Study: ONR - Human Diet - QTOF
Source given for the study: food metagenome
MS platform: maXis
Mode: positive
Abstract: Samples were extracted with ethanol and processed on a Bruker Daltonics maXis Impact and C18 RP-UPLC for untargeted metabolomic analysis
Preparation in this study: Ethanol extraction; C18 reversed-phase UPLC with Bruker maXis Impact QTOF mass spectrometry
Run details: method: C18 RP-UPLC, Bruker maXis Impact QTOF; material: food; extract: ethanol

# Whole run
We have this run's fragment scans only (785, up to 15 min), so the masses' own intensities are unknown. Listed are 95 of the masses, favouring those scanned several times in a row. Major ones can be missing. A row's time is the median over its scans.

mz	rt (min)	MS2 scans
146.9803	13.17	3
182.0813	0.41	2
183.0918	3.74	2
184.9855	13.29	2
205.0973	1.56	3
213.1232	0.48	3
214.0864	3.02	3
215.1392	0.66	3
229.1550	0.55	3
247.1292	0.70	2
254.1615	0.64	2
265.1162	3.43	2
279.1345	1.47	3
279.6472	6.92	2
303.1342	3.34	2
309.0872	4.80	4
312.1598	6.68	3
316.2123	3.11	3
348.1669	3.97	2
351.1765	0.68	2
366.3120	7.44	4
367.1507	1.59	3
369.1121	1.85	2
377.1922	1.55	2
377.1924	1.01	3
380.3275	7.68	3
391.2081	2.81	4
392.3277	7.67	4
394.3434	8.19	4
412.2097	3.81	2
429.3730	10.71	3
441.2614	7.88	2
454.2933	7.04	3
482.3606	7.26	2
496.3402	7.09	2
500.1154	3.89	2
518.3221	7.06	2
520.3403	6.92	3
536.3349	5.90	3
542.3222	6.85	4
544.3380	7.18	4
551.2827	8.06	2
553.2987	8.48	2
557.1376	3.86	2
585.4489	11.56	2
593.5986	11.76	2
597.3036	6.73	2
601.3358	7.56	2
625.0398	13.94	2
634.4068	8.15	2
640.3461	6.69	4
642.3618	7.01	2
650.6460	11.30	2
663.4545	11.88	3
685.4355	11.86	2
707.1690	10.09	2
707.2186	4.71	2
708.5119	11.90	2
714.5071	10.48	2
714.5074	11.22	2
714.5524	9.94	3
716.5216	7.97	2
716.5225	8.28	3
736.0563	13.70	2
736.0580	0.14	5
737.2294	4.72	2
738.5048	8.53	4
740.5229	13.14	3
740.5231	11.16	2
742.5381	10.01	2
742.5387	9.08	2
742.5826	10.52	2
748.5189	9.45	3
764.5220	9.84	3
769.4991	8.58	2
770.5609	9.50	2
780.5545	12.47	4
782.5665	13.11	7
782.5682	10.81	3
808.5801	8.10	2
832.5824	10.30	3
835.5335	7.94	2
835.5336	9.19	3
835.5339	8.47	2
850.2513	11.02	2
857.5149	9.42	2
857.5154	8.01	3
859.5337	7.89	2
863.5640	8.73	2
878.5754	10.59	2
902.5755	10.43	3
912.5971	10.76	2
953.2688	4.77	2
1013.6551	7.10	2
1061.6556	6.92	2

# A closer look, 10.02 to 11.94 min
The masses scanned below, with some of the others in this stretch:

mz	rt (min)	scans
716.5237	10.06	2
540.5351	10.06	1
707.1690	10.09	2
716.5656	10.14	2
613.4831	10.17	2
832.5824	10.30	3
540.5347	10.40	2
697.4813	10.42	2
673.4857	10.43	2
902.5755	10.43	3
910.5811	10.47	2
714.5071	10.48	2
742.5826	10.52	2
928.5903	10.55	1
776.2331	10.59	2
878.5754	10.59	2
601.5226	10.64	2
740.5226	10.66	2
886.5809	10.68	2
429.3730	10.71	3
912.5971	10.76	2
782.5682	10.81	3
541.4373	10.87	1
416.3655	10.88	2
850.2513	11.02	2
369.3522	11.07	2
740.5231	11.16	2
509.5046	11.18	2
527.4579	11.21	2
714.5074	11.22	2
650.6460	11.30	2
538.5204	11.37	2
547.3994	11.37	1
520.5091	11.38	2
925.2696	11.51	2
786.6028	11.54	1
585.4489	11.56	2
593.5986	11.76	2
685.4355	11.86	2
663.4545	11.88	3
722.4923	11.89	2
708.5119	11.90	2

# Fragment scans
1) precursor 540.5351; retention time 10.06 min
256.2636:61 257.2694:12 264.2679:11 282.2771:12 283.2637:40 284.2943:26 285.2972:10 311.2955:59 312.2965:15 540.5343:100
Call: Best ion formula, uncertain: C34H70NO3+. The call may need more than this one scan.
Assigned peaks: 256.2636: C16H34NO+; 264.2679: C18H34N+; 283.2637: C18H35O2+; 284.2943: C18H38NO+; 311.2955: C20H39O2+; 540.5343: C34H70NO3+ (precursor)

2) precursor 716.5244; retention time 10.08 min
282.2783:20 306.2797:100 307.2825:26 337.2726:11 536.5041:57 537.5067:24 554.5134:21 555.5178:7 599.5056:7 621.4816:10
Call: Composition C39H75NO8P+; not identified further. Class: Glycerophospholipids. A better scan would help confirm this.
Assigned peaks: 306.2797: C20H36NO+; 536.5041: C34H66NO3+; 554.5134: C34H68NO4+

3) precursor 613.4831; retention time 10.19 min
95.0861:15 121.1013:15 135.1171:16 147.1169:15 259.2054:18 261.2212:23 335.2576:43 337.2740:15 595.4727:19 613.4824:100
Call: Ion C39H65O5+, likely [M+H]+ of C39H64O5; structure open.
Assigned peaks: 95.0861: C7H11+; 121.1013: C9H13+; 135.1171: C10H15+; 147.1169: C11H15+; 259.2054: C18H27O+; 261.2212: C18H29O+; 335.2576: C21H35O3+; 337.2740: C21H37O3+; 595.4727: C39H63O4+ (loss of H2O); 613.4824: C39H65O5+ (precursor)

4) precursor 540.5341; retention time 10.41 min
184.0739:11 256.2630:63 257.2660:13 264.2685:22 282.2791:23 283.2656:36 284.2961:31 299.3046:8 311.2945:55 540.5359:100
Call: Composition C34H70NO3+; not identified further.
Assigned peaks: 256.2630: C16H34NO+; 264.2685: C18H34N+; 282.2791: C18H36NO+; 284.2961: C18H38NO+; 311.2945: C20H39O2+; 540.5359: C34H70NO3+ (precursor)

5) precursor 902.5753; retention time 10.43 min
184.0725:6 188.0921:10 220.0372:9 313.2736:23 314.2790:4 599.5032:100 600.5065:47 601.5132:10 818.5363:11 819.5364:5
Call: Ion C47H85NO13P+, likely [M+H]+ of C47H84NO13P; structure open.
Candidates for C47H84NO13P [M+H]+, with the chance of each: CCCCCC=CCC=CCCCCCCCC(=O)OCC(COP(=O)(O)OCCNCC1(O)OCC(O)C(O)C1O)OC(=O)CCCCCCCC=CCC=CCCCCC (in silico): 0.22; not listed: 0.78
Assigned peaks: 188.0921: C8H14NO4+; 220.0372: C7H11NO5P+; 313.2736: C19H37O3+; 599.5032: C39H67O4+; 818.5363: C46H77NO9P+

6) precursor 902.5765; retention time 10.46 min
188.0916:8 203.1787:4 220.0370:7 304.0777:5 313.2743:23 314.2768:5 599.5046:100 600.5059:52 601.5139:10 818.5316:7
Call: Composition C47H85NO13P+; not identified further.
Assigned peaks: 188.0916: C8H14NO4+; 220.0370: C7H11NO5P+; 313.2743: C19H37O3+; 599.5046: C39H67O4+

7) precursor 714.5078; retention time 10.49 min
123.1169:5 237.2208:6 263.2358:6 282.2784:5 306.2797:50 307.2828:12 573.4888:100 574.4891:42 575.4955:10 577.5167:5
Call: Fragments are those of a phosphatidylethanolamine. Mass fits PE 34:3, C39H72NO8P, as [M+H]+.
Assigned peaks: 123.1169: C9H15+; 237.2208: C16H29O+; 306.2797: C20H36NO+; 573.4888: C37H65O4+

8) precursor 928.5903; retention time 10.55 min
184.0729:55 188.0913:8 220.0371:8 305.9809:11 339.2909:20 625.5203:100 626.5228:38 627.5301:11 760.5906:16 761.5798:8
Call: Ion C49H87NO13P+, likely [M+H]+ of C49H86NO13P; structure open.
Assigned peaks: 184.0729: C5H15NO4P+; 188.0913: C8H14NO4+; 220.0371: C7H11NO5P+; 339.2909: C21H39O3+; 625.5203: C41H69O4+

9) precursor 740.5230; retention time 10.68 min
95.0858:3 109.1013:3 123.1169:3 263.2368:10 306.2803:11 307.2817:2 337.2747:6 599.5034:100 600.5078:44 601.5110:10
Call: Fragments are those of a phosphatidylethanolamine. Mass fits PE 36:4, C41H74NO8P, as [M+H]+.
Assigned peaks: 263.2368: C18H31O+; 306.2803: C20H36NO+; 337.2747: C21H37O3+; 599.5034: C39H67O4+

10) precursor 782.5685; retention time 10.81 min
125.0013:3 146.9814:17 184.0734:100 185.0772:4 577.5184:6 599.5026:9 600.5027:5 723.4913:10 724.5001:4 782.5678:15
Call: Composition C42H82NNaO8P+; not identified further.
Assigned peaks: 146.9814: C2H5NaO4P+; 782.5678: C42H82NNaO8P+ (precursor)

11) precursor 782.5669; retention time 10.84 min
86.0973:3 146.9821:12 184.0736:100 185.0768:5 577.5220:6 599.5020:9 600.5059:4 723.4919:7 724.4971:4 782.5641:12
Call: Composition C42H82NNaO8P+; not identified further.
Assigned peaks: 146.9821: C2H5NaO4P+; 599.5020: C37H68NaO4+; 782.5641: C42H82NNaO8P+ (precursor)

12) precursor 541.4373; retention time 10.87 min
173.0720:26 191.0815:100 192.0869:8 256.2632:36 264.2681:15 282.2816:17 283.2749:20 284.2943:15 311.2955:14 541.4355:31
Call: Ranked ion formulas (unconfirmed): C34H57N2O3+ 0.36.

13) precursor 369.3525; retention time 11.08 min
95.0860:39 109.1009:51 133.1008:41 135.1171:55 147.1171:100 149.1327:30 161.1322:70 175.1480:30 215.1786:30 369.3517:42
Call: Composition C27H45+; not identified further.
Assigned peaks: 95.0860: C7H11+; 109.1009: C8H13+; 133.1008: C10H13+; 135.1171: C10H15+; 147.1171: C11H15+; 149.1327: C11H17+; 161.1322: C12H17+; 175.1480: C13H19+; 369.3517: C27H45+ (precursor)

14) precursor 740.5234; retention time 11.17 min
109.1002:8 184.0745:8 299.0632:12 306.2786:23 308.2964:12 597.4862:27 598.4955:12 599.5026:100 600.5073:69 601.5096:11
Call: Composition C41H75NO8P+; not identified further.
Assigned peaks: 184.0745: C5H15NO4P+; 306.2786: C20H36NO+; 597.4862: C32H70O7P+; 598.4955: C35H69NO4P+; 599.5026: C39H67O4+

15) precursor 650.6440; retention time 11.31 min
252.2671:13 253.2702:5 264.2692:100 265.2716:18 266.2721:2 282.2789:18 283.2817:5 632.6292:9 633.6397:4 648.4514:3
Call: Fragments are those of a ceramide. Mass fits Cer 18:1;O2/24:0, C42H83NO3, as [M+H]+. Double-bond positions are not determined.
Assigned peaks: 264.2692: C18H34N+; 282.2789: C18H36NO+

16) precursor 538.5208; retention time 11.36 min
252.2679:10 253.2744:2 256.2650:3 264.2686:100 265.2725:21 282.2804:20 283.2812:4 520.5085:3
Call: [M+H]+ of Cer 18:1;O2/16:0, C34H67NO3 (rule-based lipid annotation).
Assigned peaks: 264.2686: C18H34N+; 282.2804: C18H36NO+

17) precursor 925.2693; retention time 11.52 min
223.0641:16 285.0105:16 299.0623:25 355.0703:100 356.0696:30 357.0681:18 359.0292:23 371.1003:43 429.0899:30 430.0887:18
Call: Reads as siloxane background ion.

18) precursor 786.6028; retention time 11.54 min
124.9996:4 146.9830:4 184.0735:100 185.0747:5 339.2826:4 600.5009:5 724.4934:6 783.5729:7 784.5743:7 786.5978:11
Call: Best ion formula, uncertain: C44H85NO8P+. This ion alone may not settle the call.
Assigned peaks: 124.9996: C2H6O4P+; 184.0735: C5H15NO4P+; 786.5978: C44H85NO8P+ (precursor)

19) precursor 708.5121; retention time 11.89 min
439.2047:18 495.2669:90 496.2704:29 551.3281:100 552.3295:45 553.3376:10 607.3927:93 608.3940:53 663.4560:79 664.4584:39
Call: Losses from the precursor: C2H7N to 663.4560. Ranked ion formulas (unconfirmed): C44H71NO4P+ 0.15.

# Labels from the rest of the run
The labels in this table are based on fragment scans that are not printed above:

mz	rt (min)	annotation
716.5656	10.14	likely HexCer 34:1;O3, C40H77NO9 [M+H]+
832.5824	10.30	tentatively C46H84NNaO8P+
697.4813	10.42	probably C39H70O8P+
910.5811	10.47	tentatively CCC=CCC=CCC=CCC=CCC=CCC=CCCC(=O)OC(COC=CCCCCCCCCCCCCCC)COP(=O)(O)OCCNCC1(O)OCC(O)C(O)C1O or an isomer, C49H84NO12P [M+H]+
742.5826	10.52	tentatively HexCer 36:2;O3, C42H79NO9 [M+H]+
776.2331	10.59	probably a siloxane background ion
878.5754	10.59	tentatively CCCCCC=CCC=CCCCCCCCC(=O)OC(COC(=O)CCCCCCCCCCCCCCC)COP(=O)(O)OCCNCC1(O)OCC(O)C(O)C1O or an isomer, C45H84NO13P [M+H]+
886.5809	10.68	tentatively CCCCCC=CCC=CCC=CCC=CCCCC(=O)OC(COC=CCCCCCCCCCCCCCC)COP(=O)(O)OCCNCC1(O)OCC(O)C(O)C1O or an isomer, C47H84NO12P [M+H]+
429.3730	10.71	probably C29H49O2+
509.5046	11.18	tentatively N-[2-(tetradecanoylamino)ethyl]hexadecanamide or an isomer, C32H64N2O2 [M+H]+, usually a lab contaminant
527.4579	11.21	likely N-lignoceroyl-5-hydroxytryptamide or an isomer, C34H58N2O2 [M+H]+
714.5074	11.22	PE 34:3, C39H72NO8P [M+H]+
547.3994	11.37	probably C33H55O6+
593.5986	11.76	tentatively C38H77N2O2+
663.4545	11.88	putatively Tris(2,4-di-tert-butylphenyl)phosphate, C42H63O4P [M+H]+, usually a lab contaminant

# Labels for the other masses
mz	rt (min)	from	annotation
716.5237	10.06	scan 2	probably C39H75NO8P+
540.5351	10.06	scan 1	tentatively C34H70NO3+
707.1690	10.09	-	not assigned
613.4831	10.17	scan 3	probably C39H64O5 [M+H]+
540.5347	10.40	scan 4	C34H70NO3+
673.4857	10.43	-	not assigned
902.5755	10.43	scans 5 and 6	probably C47H84NO13P [M+H]+
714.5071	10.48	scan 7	PE 34:3, C39H72NO8P [M+H]+
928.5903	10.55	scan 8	probably C49H86NO13P [M+H]+
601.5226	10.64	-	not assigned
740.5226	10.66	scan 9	PE 36:4, C41H74NO8P [M+H]+
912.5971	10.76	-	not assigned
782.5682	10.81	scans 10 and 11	C42H82NNaO8P+
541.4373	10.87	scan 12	not assigned
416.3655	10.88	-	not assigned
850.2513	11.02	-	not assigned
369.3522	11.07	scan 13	C27H45+
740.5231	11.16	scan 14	C41H75NO8P+
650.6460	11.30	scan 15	Cer 18:1;O2/24:0, C42H83NO3 [M+H]+
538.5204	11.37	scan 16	Cer 18:1;O2/16:0, C34H67NO3 [M+H]+
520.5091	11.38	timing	probably [M+H-H2O]+ of the molecule that gives 538.5204 (Cer 18:1;O2/16:0)
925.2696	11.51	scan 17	probably a siloxane background ion
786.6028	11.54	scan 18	tentatively C44H85NO8P+
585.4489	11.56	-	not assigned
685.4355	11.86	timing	probably [M+Na]+ of the molecule that gives 663.4545 (putatively Tris(2,4-di-tert-butylphenyl)phosphate), usually a lab contaminant
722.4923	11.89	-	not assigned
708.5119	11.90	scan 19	not assigned

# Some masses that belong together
- At 11.37 min, 2 masses probably come from one molecule, Cer 18:1;O2/16:0 (C34H67NO3): 538.5204 [M+H]+ and 520.5091 [M+H-H2O]+.
- At 11.88 min, 2 masses probably come from one molecule, putatively Tris(2,4-di-tert-butylphenyl)phosphate (C42H63O4P), usually a lab contaminant: 663.4545 [M+H]+ and 685.4355 [M+Na]+.